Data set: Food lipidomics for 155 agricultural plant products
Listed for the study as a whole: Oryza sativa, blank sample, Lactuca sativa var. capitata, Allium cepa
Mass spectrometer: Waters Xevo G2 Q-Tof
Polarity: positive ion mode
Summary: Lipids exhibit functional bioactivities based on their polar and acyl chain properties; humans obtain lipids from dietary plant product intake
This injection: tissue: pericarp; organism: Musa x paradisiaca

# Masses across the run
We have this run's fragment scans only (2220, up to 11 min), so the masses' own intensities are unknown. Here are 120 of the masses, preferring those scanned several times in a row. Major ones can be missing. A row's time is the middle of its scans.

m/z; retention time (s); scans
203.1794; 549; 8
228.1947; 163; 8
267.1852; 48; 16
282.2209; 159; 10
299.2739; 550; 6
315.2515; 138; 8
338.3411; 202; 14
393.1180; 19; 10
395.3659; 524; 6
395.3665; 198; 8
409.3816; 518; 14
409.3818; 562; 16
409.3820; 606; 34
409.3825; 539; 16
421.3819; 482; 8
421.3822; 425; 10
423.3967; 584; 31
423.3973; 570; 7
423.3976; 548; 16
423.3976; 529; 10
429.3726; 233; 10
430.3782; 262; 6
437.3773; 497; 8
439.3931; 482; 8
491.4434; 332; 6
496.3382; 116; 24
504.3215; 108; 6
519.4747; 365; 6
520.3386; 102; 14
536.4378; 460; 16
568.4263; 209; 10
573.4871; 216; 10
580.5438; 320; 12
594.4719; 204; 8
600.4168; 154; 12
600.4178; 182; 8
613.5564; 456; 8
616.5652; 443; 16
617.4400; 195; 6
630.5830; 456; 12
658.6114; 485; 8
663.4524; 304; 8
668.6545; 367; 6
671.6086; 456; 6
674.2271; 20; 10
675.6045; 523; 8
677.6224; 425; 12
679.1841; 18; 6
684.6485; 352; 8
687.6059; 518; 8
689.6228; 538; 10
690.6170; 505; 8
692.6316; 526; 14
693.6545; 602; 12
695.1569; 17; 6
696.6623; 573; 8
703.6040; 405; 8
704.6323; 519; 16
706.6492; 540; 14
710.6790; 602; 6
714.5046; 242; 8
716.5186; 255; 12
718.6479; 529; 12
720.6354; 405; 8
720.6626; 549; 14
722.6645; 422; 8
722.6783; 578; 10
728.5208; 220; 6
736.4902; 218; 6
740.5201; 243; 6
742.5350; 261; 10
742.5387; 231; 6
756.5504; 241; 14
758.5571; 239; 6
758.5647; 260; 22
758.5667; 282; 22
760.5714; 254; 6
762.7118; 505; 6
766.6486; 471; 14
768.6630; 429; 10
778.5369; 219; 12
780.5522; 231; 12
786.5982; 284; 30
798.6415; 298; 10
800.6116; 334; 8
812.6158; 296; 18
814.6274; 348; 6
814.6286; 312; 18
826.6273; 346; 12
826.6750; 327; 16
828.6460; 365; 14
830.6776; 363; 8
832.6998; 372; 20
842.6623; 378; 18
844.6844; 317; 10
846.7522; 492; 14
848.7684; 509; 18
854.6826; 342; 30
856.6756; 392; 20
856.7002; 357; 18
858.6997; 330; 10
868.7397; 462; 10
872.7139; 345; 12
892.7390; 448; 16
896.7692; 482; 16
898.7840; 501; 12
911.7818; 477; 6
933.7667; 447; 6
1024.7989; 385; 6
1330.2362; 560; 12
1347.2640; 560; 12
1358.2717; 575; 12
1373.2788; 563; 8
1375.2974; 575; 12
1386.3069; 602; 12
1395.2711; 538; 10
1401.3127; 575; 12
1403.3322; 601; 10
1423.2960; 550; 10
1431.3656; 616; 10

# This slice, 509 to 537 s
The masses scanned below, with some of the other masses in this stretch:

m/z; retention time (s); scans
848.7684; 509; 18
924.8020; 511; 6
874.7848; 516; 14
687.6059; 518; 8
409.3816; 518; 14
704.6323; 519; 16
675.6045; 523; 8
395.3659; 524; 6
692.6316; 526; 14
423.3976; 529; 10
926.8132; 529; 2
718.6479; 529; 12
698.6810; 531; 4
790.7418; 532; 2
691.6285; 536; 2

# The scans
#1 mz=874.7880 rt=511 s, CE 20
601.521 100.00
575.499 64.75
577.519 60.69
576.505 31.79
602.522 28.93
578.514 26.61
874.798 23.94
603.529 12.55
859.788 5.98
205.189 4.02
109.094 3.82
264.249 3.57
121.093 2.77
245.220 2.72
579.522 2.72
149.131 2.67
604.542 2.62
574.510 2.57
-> Composition C55H104NO6+; not identified further.
Annotated peaks:
- m/z 575.499 C37H67O4+
- m/z 577.519 C37H69O4+
- m/z 578.514 C36H68NO4+
- m/z 601.521 C39H69O4+

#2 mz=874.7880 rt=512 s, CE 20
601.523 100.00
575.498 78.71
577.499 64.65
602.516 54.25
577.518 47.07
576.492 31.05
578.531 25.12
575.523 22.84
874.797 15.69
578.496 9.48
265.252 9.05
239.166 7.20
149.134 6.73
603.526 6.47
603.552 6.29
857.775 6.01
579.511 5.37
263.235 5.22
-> Composition C55H104NO6+; not identified further.
Annotated peaks:
- m/z 239.166 C14H23O3+
- m/z 263.235 C18H31O+
- m/z 265.252 C18H33O+
- m/z 575.523 C34H71O6+
- m/z 577.518 C37H69O4+
- m/z 601.523 C39H69O4+
- m/z 602.516 C38H68NO4+
- m/z 603.552 C36H75O6+

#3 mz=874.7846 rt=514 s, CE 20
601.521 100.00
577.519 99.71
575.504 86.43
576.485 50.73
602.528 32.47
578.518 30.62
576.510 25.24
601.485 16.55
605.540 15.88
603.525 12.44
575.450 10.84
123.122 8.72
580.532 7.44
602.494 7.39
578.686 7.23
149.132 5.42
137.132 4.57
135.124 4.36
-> Composition C55H104NO6+; not identified further.
Annotated peaks:
- m/z 137.132 C10H17+
- m/z 149.132 C11H17+
- m/z 575.504 C37H67O4+
- m/z 577.519 C37H69O4+
- m/z 578.518 C36H68NO4+
- m/z 580.532 C36H70NO4+
- m/z 601.521 C39H69O4+
- m/z 602.528 C39H70O4+•
- m/z 603.525 C38H69NO4+•
- m/z 605.540 C38H71NO4+•

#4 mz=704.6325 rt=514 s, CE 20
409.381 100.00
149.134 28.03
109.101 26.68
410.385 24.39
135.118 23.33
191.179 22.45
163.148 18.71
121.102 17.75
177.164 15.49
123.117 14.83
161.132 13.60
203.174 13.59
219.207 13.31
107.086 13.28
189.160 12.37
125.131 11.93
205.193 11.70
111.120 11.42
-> Ion C48H82NO2+, likely [M+NH4]+ of C48H78O2; structure open.
Annotated peaks:
- m/z 107.086 C8H11+
- m/z 109.101 C8H13+
- m/z 123.117 C9H15+
- m/z 135.118 C10H15+
- m/z 161.132 C12H17+
- m/z 163.148 C12H19+
- m/z 177.164 C13H21+
- m/z 191.179 C14H23+
- m/z 409.381 C30H49+
Candidates for C48H78O2 [M+NH4]+, with the chance of each:
- 14% CCC=CCC=CCC=CCCCCCCCC(=O)OC1CCC23CC24CCC2(C)C(C(C)CCC=C(C)C)CCC2(C)C4CCC3C1(C)C
- 11% C=C(C)C1CCC2(C)CCC3(C)C(CCC4C5(C)CCC(OC(=O)CCCCCCCC=CCC=CCC=CCC)C(C)(C)C5CCC43C)C12
- 4% CCC=CCC=CCC=CCCCCCCCC(=O)OC1CCC2(C)C3=C(CCC2C1(C)C)C1(C)CCC(C(C)CCC=C(C)C)C1(C)CC3
- 4% CCC=CCC=CCC=CCCCCCCCC(=O)OC1CCC2(C)C(CCC3(C)C2CC=C2C4C(C)C(C)CCC4(C)CCC23C)C1(C)C
- 67% something else

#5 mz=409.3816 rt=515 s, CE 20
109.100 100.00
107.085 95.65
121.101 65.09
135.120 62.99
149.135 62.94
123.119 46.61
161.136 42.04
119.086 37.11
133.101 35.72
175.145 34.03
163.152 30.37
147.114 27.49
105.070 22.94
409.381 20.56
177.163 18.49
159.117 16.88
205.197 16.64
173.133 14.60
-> Composition C30H49+; not identified further.
Annotated peaks:
- m/z 105.070 C8H9+
- m/z 107.085 C8H11+
- m/z 109.100 C8H13+
- m/z 119.086 C9H11+
- m/z 133.101 C10H13+
- m/z 159.117 C12H15+
- m/z 173.133 C13H17+
- m/z 177.163 C13H21+
- m/z 409.381 C30H49+ (precursor)

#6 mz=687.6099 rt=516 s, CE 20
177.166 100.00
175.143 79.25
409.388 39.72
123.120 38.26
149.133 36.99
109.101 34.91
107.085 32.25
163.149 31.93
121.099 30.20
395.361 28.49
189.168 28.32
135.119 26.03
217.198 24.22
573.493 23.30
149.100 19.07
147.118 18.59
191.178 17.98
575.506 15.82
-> Elutes with scan 4, and together they fit one molecule, C48H78O2, as [M+NH4]+ there and [M+H]+ here. The ion is then C48H79O2+.

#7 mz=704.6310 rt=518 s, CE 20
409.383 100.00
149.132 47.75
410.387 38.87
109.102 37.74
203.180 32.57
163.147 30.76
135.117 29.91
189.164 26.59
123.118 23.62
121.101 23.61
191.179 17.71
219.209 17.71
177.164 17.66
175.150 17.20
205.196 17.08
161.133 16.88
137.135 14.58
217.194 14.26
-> Ion C48H82NO2+, likely [M+NH4]+ of C48H78O2; structure open.
Annotated peaks:
- m/z 109.102 C8H13+
- m/z 123.118 C9H15+
- m/z 135.117 C10H15+
- m/z 149.132 C11H17+
- m/z 161.133 C12H17+
- m/z 177.164 C13H21+
- m/z 189.164 C14H21+
- m/z 191.179 C14H23+
- m/z 203.180 C15H23+
- m/z 205.196 C15H25+
- m/z 217.194 C16H25+
- m/z 219.209 C16H27+
- m/z 409.383 C30H49+
Candidates for C48H78O2 [M+NH4]+, with the chance of each:
- 15% CCC=CCC=CCC=CCCCCCCCC(=O)OC1CCC2(C)C3=C(CCC2C1(C)C)C1(C)CCC(C(C)CCC=C(C)C)C1(C)CC3
- 10% CCC=CCC=CCC=CCCCCCCCC(=O)OC1CCC23CC24CCC2(C)C(C(C)CCC=C(C)C)CCC2(C)C4CCC3C1(C)C
- 5% CCC=CCC=CCC=CCCCCCCCC(=O)OC1CCC2(C)C(CCC3(C)C2CC=C2C4C(C)C(C)CCC4(C)CCC23C)C1(C)C
- 70% something else

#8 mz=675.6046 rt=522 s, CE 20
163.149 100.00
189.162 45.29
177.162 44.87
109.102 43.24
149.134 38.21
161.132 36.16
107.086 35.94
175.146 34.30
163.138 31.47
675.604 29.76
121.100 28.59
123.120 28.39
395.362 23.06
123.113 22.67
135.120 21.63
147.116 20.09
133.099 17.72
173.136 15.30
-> Best ion formula, uncertain: C47H79O2+. Another ion of the same compound would help confirm this.

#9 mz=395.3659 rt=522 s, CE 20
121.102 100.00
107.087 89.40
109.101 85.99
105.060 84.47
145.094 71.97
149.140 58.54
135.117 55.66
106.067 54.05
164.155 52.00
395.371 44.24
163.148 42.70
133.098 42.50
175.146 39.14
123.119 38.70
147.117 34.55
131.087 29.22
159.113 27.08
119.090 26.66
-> Best ion formula, uncertain: C29H47+. Possibly formed in the source. Some main peaks are unassigned, so the spectrum may be mixed.

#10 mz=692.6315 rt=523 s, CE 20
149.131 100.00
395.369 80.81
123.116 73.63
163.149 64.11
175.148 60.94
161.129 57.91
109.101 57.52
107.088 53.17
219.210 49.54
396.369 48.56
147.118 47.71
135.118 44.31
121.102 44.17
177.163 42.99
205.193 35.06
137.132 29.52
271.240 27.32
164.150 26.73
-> Ion C47H82NO2+, likely [M+NH4]+ of C47H78O2; structure open. Class: Steroids and steroid derivatives.
Annotated peaks:
- m/z 109.101 C8H13+
- m/z 123.116 C9H15+
- m/z 137.132 C10H17+
- m/z 163.149 C12H19+
- m/z 175.148 C13H19+
- m/z 177.163 C13H21+
- m/z 219.210 C16H27+
- m/z 271.240 C20H31+
- m/z 395.369 C29H47+
Candidates for C47H78O2 [M+NH4]+, with the chance of each:
- 14% C=C(CCC(C)C1CCC2(C)C3CCC4CC(OC(=O)CCCCCCCC=CCC=CCCCCC)CCC45CC35CCC12C)C(C)C
- 86% something else

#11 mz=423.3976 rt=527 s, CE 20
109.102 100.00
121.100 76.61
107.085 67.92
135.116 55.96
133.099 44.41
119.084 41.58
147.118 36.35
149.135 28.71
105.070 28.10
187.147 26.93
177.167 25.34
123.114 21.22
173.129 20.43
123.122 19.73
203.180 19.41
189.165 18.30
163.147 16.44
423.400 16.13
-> Best ion formula, uncertain: C31H51+.
Annotated peaks:
- m/z 105.070 C8H9+
- m/z 107.085 C8H11+
- m/z 109.102 C8H13+
- m/z 135.116 C10H15+
- m/z 163.147 C12H19+
- m/z 187.147 C14H19+
- m/z 203.180 C15H23+
- m/z 423.400 C31H51+ (precursor)

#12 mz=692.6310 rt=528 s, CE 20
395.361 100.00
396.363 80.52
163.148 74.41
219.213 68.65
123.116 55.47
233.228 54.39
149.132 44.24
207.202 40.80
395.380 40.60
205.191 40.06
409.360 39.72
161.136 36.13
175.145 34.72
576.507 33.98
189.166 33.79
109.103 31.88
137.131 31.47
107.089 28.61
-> Best ion formula, uncertain: C47H82NO2+. Some main peaks are unassigned, so the spectrum may be mixed.

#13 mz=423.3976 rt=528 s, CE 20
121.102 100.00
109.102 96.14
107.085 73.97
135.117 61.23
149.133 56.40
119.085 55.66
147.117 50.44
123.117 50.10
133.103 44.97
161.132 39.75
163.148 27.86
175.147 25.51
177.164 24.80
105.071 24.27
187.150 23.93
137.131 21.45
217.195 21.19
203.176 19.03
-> Best ion formula, uncertain: C31H51+.
Annotated peaks:
- m/z 105.071 C8H9+
- m/z 107.085 C8H11+
- m/z 109.102 C8H13+
- m/z 119.085 C9H11+
- m/z 123.117 C9H15+
- m/z 135.117 C10H15+
- m/z 147.117 C11H15+
- m/z 149.133 C11H17+
- m/z 161.132 C12H17+
- m/z 163.148 C12H19+
- m/z 177.164 C13H21+
- m/z 217.195 C16H25+

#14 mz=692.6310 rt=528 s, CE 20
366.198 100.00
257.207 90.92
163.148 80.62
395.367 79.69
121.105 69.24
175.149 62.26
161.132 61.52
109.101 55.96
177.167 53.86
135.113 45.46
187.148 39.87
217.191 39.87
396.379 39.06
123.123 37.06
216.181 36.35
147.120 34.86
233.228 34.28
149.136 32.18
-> Best ion formula, uncertain: C47H82NO2+. Some main peaks are unassigned, so the spectrum may be mixed.

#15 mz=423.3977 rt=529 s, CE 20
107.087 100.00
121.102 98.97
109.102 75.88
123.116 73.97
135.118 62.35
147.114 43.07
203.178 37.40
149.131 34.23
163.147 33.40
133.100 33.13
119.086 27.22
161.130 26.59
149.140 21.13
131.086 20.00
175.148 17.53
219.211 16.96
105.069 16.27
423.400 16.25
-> Best ion formula, uncertain: C31H51+.
Annotated peaks:
- m/z 105.069 C8H9+
- m/z 109.102 C8H13+
- m/z 119.086 C9H11+
- m/z 123.116 C9H15+
- m/z 131.086 C10H11+
- m/z 133.100 C10H13+
- m/z 135.118 C10H15+
- m/z 163.147 C12H19+
- m/z 175.148 C13H19+
- m/z 203.178 C15H23+
- m/z 219.211 C16H27+
- m/z 423.400 C31H51+ (precursor)

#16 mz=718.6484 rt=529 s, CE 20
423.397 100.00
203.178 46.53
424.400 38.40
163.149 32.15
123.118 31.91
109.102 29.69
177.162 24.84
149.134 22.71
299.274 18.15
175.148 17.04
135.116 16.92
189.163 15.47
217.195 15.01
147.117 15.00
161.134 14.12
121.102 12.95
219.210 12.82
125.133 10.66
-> Ion C49H84NO2+, likely [M+NH4]+ of C49H80O2; structure open.
Annotated peaks:
- m/z 109.102 C8H13+
- m/z 125.133 C9H17+
- m/z 135.116 C10H15+
- m/z 147.117 C11H15+
- m/z 163.149 C12H19+
- m/z 175.148 C13H19+
- m/z 189.163 C14H21+
- m/z 203.178 C15H23+
- m/z 217.195 C16H25+
- m/z 219.210 C16H27+
- m/z 299.274 C22H35+
- m/z 423.397 C31H51+
Candidates for C49H80O2 [M+NH4]+, with the chance of each:
- 16% C=C(CCC(C)C1CCC2(C)C3CCC4C(C)(C)C(OC(=O)CCCCCCCC=CCC=CCC=CCC)CCC45CC35CCC12C)C(C)C (in silico)
- 5% CCC=CCC=CCC=CCCCCCCCC(=O)OC1CCC2(C)C3=C(CCC2C1C)C1(C)CCC(C(C)CCC(CC)=C(C)C)C1(C)CC3
- 79% something else

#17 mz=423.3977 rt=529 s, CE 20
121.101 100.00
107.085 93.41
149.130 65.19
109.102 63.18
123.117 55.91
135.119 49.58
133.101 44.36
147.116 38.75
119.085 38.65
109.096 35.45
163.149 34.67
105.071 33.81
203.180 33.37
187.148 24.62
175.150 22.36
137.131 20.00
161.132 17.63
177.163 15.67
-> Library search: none. No formula scored well. By mass alone: 163.149 C12H19+, 133.101 C10H13+, 123.117 C9H15+, 105.071 C8H9+.

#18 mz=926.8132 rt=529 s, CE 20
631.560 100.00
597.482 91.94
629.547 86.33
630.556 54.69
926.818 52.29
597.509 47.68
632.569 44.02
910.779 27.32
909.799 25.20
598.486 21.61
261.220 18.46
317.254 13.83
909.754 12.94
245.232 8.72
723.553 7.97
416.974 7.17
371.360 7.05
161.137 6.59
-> Composition C59H108NO6+; not identified further. This scan alone may not settle the call.

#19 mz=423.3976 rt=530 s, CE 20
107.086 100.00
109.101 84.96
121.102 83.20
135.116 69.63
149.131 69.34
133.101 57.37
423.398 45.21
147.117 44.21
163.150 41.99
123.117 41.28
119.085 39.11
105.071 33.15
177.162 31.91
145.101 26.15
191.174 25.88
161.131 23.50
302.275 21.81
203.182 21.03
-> Best ion formula, uncertain: C31H51+.
Annotated peaks:
- m/z 105.071 C8H9+
- m/z 107.086 C8H11+
- m/z 109.101 C8H13+
- m/z 119.085 C9H11+
- m/z 123.117 C9H15+
- m/z 133.101 C10H13+
- m/z 135.116 C10H15+
- m/z 145.101 C11H13+
- m/z 147.117 C11H15+
- m/z 423.398 C31H51+ (precursor)

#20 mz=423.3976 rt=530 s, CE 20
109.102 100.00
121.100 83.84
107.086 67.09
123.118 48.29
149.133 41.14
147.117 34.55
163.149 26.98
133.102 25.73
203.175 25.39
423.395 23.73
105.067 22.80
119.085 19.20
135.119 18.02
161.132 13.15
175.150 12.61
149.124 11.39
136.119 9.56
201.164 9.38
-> Best ion formula, uncertain: C31H51+.
Annotated peaks:
- m/z 107.086 C8H11+
- m/z 109.102 C8H13+
- m/z 119.085 C9H11+
- m/z 123.118 C9H15+
- m/z 133.102 C10H13+
- m/z 147.117 C11H15+
- m/z 149.133 C11H17+
- m/z 161.132 C12H17+
- m/z 163.149 C12H19+
- m/z 201.164 C15H21+
- m/z 423.395 C31H51+ (precursor)

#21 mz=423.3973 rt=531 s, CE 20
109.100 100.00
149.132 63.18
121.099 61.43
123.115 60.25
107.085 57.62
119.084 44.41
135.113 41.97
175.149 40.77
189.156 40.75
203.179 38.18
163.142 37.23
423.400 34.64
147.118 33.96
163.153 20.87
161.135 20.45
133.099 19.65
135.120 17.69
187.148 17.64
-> Best ion formula, uncertain: C31H51+. Possibly formed in the source.

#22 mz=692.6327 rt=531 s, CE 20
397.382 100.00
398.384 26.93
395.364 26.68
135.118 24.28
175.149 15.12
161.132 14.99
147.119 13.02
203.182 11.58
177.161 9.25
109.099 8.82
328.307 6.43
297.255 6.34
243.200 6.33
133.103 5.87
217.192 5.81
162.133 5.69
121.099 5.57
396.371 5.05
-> Ion C47H82NO2+, likely [M+NH4]+ of C47H78O2; structure open. This scan alone may not settle the call.
Annotated peaks:
- m/z 135.118 C10H15+
- m/z 161.132 C12H17+
- m/z 175.149 C13H19+
- m/z 395.364 C29H47+
- m/z 397.382 C29H49+
Candidates for C47H78O2 [M+NH4]+, with the chance of each:
- 15% CCCCCC=CCC=CCC=CCCCCC(=O)OC1CCC2(C)C(=CCC3C2CCC2(C)C(C(C)CCC(CC)C(C)C)CCC32)C1
- 12% SE 29:1/18:3, CCC=CCC=CCC=CCCCCCCCC(=O)OC1CCC2(C)C(=CCC3C2CCC2(C)C(C(C)CCC(CC)C(C)C)CCC32)C1
- 8% CCC=CCC=CCC=CCCCCCCCCC(=O)OC1CCC2(C)C(=CCC3C2CCC2(C)C(C(C)CCC(C)C(C)C)CCC32)C1
- 3% SE 29:2/18:2, CCCCCC=CCC=CCCCCCCCC(=O)OC1CCC2(C)C(=CCC3C2CCC2(C)C(C(C)C=CC(CC)C(C)C)CCC32)C1
- 62% something else

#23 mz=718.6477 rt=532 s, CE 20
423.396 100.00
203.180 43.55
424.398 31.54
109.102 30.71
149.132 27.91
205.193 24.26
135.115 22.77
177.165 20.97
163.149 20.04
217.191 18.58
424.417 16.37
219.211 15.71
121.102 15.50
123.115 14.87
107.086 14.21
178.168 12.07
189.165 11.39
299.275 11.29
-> A weak lead: CE 22:4, C49H80O2, [M+NH4]+. This scan alone may not settle the call.
Annotated peaks:
- m/z 107.086 C8H11+
- m/z 109.102 C8H13+
- m/z 149.132 C11H17+
- m/z 163.149 C12H19+
- m/z 177.165 C13H21+
- m/z 203.180 C15H23+
- m/z 219.211 C16H27+
- m/z 299.275 C22H35+
- m/z 423.396 C31H51+
- m/z 424.417 C27H54NO2+

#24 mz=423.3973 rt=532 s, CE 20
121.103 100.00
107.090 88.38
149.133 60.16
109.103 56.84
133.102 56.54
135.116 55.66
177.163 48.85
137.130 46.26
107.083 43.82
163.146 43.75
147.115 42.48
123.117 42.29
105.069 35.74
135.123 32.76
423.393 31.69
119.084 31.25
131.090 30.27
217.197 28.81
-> Best ion formula, uncertain: C31H51+. Possibly formed in the source. Some main peaks are unassigned, so the spectrum may be mixed.

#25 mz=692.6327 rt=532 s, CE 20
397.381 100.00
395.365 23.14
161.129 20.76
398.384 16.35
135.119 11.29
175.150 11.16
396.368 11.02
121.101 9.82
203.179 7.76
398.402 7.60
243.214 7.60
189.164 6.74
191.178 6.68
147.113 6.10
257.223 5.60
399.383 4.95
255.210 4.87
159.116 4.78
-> [M+NH4]+ of C47H78O2; probably SE 29:1/18:3, CCC=CCC=CCC=CCCCCCCCC(=O)OC1CCC2(C)C(=CCC3C2CCC2(C)C(C(C)CCC(CC)C(C)C)CCC32)C1 or a near isomer.
Annotated peaks:
- m/z 159.116 C12H15+
- m/z 189.164 C14H21+
- m/z 191.178 C14H23+
- m/z 203.179 C15H23+
- m/z 255.210 C19H27+
- m/z 395.365 C29H47+
- m/z 397.381 C29H49+
- m/z 398.402 C25H52NO2+
Candidates for C47H78O2 [M+NH4]+, with the chance of each:
- 14% SE 29:1/18:3, CCC=CCC=CCC=CCCCCCCCC(=O)OC1CCC2(C)C(=CCC3C2CCC2(C)C(C(C)CCC(CC)C(C)C)CCC32)C1
- 14% CCCCCC=CCC=CCC=CCCCCC(=O)OC1CCC2(C)C(=CCC3C2CCC2(C)C(C(C)CCC(CC)C(C)C)CCC32)C1
- 7% CCC=CCC=CCC=CCCCCCCCCC(=O)OC1CCC2(C)C(=CCC3C2CCC2(C)C(C(C)CCC(C)C(C)C)CCC32)C1
- 65% something else

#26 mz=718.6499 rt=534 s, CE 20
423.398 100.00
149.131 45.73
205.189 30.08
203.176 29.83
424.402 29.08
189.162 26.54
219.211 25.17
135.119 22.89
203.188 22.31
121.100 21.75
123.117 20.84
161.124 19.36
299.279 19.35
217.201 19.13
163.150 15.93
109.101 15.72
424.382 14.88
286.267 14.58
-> Best ion formula, uncertain: C49H84NO2+. This scan alone may not settle the call.

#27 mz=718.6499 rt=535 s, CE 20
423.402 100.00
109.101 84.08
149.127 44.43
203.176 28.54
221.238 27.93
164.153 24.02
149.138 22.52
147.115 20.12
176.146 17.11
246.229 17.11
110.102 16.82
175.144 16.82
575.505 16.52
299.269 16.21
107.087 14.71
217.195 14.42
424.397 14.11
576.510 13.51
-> Composition C49H84NO2+; not identified further. Some main peaks are unassigned, so the spectrum may be mixed.

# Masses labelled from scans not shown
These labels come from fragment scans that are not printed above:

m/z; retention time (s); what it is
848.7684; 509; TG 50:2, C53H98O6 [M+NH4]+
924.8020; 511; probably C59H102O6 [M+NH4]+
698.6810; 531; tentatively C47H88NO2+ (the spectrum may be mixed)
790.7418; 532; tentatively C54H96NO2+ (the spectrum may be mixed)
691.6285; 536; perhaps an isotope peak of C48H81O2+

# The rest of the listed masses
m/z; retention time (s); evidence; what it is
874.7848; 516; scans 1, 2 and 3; C55H104NO6+
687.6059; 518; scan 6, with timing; probably [M+H]+ of the molecule that gives 704.6323 (C48H78O2)
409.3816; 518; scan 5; C30H49+
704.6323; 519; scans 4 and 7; probably C48H78O2 [M+NH4]+
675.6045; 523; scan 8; tentatively C47H79O2+
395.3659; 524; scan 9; tentatively C29H47+ (the spectrum may be mixed)
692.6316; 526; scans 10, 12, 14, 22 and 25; likely SE 29:1/18:3 or an isomer, C47H78O2 [M+NH4]+
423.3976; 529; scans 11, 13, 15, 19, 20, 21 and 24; tentatively C31H51+
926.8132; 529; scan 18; probably C59H108NO6+
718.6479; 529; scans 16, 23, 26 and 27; tentatively CE 22:4, C49H80O2 [M+NH4]+

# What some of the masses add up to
- At 519 s, 2 masses probably come from one molecule, C48H78O2: 704.6323 [M+NH4]+ and 687.6059 [M+H]+.